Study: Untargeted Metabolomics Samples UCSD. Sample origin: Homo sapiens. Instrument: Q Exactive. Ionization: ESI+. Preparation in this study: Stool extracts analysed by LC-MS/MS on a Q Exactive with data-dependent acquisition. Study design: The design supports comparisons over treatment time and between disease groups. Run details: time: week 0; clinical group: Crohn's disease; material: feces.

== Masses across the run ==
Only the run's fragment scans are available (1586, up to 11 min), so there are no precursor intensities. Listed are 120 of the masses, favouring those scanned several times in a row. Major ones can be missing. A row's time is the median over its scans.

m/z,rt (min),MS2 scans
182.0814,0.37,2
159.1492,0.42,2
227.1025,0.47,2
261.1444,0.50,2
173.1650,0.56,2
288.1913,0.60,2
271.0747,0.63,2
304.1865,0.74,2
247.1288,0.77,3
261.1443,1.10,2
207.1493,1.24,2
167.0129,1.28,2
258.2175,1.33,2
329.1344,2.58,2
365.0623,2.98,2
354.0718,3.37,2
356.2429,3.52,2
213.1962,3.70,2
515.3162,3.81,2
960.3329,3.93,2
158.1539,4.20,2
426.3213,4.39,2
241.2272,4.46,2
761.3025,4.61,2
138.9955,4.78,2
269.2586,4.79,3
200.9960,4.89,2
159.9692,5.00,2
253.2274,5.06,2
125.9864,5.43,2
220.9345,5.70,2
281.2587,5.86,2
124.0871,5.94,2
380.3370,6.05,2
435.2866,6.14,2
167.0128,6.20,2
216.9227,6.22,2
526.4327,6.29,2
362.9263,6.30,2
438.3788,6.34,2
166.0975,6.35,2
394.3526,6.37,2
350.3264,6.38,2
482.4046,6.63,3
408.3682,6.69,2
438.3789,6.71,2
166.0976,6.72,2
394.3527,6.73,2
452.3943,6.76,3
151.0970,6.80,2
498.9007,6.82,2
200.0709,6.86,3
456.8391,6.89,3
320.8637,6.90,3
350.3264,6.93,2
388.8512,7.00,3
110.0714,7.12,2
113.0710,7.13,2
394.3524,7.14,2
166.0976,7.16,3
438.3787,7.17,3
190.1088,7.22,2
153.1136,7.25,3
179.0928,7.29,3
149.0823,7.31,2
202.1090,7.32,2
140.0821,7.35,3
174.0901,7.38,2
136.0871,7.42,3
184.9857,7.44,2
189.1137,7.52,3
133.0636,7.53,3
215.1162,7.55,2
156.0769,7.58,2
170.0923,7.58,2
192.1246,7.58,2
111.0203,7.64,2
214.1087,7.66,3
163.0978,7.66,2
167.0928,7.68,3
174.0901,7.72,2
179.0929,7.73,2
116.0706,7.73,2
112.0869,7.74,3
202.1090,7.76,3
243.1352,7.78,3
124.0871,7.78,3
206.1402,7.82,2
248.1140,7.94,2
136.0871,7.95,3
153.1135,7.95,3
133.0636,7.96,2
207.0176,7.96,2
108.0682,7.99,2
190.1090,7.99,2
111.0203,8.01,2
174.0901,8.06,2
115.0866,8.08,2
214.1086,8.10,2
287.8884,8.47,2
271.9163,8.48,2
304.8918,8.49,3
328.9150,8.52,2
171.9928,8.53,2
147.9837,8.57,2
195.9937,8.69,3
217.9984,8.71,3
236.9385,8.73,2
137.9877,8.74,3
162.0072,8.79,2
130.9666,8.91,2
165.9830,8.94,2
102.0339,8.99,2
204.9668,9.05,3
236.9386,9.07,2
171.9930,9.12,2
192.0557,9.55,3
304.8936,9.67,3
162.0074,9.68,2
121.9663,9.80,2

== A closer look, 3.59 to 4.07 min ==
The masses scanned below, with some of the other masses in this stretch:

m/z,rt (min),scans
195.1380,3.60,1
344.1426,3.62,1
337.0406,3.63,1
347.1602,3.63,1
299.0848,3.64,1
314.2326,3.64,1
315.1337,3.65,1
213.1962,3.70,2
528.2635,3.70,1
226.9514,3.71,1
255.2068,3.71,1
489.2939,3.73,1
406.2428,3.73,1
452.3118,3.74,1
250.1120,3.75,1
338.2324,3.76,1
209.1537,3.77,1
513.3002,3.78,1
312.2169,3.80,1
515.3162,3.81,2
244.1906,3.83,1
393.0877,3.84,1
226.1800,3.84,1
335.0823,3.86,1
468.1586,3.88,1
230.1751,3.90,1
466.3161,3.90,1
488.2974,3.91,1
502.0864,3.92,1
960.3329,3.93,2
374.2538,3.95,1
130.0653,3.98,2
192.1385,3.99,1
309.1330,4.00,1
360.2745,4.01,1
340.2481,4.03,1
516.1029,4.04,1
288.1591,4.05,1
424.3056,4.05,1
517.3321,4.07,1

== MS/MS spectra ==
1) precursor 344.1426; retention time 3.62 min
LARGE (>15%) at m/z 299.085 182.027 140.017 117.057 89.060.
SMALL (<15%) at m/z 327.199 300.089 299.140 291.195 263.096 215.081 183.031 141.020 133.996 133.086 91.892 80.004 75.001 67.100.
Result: Peaks explained: 299.085 C16H15N2O2S+, 215.081 C12H11N2O2+, 182.027 C8H8NO2S+, 140.017 C6H6NOS+. Ion C18H22N3O2S+; neutral C18H21N3O2S, RDBE 10; structure open.

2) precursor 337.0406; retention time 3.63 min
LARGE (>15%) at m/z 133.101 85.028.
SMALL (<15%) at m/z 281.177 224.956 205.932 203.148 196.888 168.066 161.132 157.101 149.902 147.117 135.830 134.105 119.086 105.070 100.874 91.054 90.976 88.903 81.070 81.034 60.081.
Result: C16H14KN2O2S+; most likely C16H14N2O2S as [M+K]+. No structure assigned. Another ion of the same compound would help confirm this.

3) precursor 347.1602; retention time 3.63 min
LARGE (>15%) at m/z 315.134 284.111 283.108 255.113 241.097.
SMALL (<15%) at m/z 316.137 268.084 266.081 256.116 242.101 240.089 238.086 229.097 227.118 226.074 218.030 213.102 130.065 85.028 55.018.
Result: Fragments: 315.134 C17H19N2O4+, 283.108 C16H15N2O3+, 255.113 C15H15N2O2+, 241.097 C14H13N2O2+, 229.097 C13H13N2O2+, 55.018 C3H3O+. C18H23N2O5+; most likely C18H22N2O5 as [M+H]+. No structure assigned.

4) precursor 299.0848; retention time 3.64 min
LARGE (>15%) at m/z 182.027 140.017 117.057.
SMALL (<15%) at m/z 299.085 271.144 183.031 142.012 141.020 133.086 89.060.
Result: Comes out with scan 2, and together they fit one molecule, C16H14N2O2S, as [M+K]+ there and [M+H]+ here. So this ion is probably C16H15N2O2S+.

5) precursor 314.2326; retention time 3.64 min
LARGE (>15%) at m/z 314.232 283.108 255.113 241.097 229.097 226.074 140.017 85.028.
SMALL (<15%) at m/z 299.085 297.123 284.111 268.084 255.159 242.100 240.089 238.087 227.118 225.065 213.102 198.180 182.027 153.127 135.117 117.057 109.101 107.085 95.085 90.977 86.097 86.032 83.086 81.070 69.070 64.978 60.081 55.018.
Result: Fragments: 255.159 C14H23O4+, 85.028 C4H5O2+. Fragments are those of a acylcarnitine. Mass fits CAR 10:1, C17H31NO4, as [M+H]+.

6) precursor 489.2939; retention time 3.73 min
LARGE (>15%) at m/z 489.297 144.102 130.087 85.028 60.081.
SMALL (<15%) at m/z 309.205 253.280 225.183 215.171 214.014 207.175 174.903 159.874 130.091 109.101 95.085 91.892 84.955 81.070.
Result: By mass alone: 144.102 C7H14NO2+, 130.087 C6H12NO2+, 85.028 C4H5O2+, 81.070 C6H9+, 60.081 C3H10N+.

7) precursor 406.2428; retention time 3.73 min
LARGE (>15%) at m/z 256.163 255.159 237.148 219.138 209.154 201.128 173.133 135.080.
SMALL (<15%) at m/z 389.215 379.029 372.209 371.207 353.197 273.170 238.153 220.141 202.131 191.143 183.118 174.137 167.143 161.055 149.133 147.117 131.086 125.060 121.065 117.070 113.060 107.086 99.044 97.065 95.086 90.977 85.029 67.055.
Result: Fragment formulas: 255.159 C14H23O4+, 219.138 C14H19O2+, 209.154 C13H21O2+, 201.128 C14H17O+, 173.133 C13H17+, 135.080 C9H11O+. C19H36NO8+; most likely C19H32O8 as [M+NH4]+. No structure assigned.

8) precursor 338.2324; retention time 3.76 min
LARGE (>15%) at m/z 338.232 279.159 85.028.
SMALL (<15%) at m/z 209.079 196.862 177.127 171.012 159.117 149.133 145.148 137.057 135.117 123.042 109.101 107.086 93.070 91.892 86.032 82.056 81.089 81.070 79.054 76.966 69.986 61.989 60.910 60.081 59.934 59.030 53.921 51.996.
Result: Fragment formulas: 279.159 C16H23O4+, 149.133 C11H17+, 85.028 C4H5O2+. Level 3: CAR 12:3 | C19H31NO4 | [M+H]+.

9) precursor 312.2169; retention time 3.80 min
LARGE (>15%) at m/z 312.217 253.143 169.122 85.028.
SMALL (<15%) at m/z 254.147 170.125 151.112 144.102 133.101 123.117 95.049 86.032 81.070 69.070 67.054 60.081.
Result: Peaks explained: 253.143 C14H21O4+, 169.122 C10H17O2+, 151.112 C10H15O+, 123.117 C9H15+, 85.028 C4H5O2+, 81.070 C6H9+. [M+H]+ of CAR 10:2, C17H29NO4 (rule-based lipid annotation). The chain is known only by its carbons and double bonds.

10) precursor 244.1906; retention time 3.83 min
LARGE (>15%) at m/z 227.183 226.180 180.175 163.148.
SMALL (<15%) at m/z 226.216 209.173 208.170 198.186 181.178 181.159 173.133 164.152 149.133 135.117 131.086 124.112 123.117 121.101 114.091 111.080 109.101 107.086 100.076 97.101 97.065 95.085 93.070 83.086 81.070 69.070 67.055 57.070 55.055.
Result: Fragment formulas: 226.180 C13H24NO2+, 208.170 C13H22NO+, 180.175 C12H22N+, 163.148 C12H19+, 95.085 C7H11+, 81.070 C6H9+. C13H26NO3+; most likely C13H25NO3 as [M+H]+. No structure assigned. Likely class: Fatty Acyls.
Possible structures for C13H25NO3 [M+H]+ (probability): 0.21 13-amino-13-oxotridecanoic acid, NC(=O)CCCCCCCCCCCC(=O)O (in silico) | 0.79 none of these

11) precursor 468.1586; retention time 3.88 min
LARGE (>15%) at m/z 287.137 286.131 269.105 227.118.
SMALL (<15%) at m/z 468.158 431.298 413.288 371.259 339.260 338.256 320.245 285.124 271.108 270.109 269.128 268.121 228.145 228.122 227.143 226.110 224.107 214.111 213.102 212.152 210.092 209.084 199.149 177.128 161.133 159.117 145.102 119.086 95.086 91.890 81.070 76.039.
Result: By mass alone: 159.117 C12H15+, 76.039 C2H6NO2+.

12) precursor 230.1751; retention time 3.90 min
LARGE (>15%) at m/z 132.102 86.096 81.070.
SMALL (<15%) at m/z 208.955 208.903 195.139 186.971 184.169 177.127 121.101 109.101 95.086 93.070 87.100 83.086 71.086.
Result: Assigned ions: 132.102 C6H14NO2+, 86.096 C5H12N+, 81.070 C6H9+. Ion formula C12H24NO3+; adduct and structure open. Likely class: Carboxylic acids and derivatives.

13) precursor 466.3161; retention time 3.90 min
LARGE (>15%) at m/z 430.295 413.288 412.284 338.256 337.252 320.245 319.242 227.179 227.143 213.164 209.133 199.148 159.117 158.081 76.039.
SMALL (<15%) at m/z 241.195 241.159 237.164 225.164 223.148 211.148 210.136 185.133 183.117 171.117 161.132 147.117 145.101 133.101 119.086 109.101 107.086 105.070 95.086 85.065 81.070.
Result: Assigned ions: 412.284 C26H38NO3+, 337.252 C24H33O+, 319.242 C24H31+, 209.133 C16H17+, 158.081 C7H12NO3+, 76.039 C2H6NO2+. C26H43NO6, seen as [M+H]+. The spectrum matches glycocholic acid, CC(CCC(=O)NCC(=O)O)C1CCC2C3C(O)CC4CC(O)CCC4(C)C3CC(O)C12C (MSI level 2). (Lipids and lipid-like molecules > Steroids and steroid derivatives)

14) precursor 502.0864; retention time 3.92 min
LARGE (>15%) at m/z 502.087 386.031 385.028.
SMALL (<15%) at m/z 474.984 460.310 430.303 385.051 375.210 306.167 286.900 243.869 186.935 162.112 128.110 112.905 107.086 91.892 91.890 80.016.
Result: By mass alone: 162.112 C7H16NO3+, 107.086 C8H11+.

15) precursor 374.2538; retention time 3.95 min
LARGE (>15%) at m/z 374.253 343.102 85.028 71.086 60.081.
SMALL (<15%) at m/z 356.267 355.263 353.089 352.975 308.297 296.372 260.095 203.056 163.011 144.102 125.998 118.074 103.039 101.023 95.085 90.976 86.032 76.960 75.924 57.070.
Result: Level 3: CAR 12:1;O2 | C19H35NO6 | [M+H]+.

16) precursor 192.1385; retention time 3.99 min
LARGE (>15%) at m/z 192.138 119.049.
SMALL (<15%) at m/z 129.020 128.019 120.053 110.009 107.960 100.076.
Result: Peaks explained: 119.049 C8H7O+, 100.076 C5H10NO+. Ion formula C12H18NO+; adduct and structure open. Likely class: Benzene and substituted derivatives.

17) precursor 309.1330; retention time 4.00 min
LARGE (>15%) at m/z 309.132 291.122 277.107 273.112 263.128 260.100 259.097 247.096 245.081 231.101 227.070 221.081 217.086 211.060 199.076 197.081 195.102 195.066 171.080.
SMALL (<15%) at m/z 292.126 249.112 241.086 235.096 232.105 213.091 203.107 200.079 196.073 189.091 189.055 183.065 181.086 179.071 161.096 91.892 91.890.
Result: Fragment formulas: 291.122 C16H19O5+, 259.097 C15H15O4+, 231.101 C14H15O3+. C16H21O6+; most likely C16H20O6 as [M+H]+. No structure assigned. Likely class: Prenol lipids.

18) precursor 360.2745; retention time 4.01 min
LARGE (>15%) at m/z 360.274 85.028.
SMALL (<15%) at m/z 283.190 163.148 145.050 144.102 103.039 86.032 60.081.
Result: Peaks explained: 85.028 C4H5O2+, 60.081 C3H10N+. [M+H]+ of CAR 12:0;O, C19H37NO5 (rule-based lipid annotation).

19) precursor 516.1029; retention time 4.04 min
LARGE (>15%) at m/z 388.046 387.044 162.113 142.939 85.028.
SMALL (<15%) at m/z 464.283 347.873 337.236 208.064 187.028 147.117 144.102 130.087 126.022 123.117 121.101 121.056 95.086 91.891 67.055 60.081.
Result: By mass alone: 162.113 C7H16NO3+, 144.102 C7H14NO2+, 95.086 C7H11+, 85.028 C4H5O2+, 60.081 C3H10N+.

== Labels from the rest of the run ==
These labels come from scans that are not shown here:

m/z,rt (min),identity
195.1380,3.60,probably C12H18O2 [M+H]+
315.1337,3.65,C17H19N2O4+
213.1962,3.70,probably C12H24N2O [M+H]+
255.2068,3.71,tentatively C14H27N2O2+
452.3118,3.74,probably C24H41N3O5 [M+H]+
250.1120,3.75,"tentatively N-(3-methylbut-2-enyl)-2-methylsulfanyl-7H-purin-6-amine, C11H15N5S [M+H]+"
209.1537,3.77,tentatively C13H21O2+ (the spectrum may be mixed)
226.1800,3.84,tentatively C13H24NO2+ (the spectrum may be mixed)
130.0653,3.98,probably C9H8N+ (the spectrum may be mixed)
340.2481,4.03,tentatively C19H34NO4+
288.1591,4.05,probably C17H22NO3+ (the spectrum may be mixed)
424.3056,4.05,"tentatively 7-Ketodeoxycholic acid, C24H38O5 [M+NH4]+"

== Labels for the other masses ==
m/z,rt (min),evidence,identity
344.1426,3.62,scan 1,C18H22N3O2S+
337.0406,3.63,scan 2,probably C16H14N2O2S [M+K]+
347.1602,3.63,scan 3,probably C18H22N2O5 [M+H]+
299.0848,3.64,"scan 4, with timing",probably [M+H]+ of the molecule that gives 337.0406 (C16H14N2O2S)
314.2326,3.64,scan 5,"CAR 10:1, C17H31NO4 [M+H]+"
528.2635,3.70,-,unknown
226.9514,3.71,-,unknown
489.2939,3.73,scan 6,unknown
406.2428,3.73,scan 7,probably C19H32O8 [M+NH4]+
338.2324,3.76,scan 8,"CAR 12:3, C19H31NO4 [M+H]+"
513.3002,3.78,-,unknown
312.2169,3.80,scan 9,"CAR 10:2, C17H29NO4 [M+H]+"
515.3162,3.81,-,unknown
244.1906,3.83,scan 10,probably C13H25NO3 [M+H]+
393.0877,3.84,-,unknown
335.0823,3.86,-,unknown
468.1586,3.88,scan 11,unknown
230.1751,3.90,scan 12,C12H24NO3+
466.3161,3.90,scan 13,"putatively glycocholic acid, C26H43NO6 [M+H]+"
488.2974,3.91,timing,probably [M+Na]+ of the molecule that gives 466.3161 (putatively glycocholic acid)
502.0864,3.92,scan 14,unknown
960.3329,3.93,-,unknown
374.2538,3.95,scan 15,"CAR 12:1;O2, C19H35NO6 [M+H]+"
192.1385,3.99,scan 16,C12H18NO+
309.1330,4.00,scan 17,probably C16H20O6 [M+H]+
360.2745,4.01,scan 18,"CAR 12:0;O, C19H37NO5 [M+H]+"
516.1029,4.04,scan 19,unknown
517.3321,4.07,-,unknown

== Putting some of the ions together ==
- At 3.63 min, 2 masses probably come from one molecule, C16H14N2O2S: 337.0406 [M+K]+ and 299.0848 [M+H]+.
- At 3.90 min, 2 masses probably come from one molecule, putatively glycocholic acid (C26H43NO6): 466.3161 [M+H]+ and 488.2974 [M+Na]+.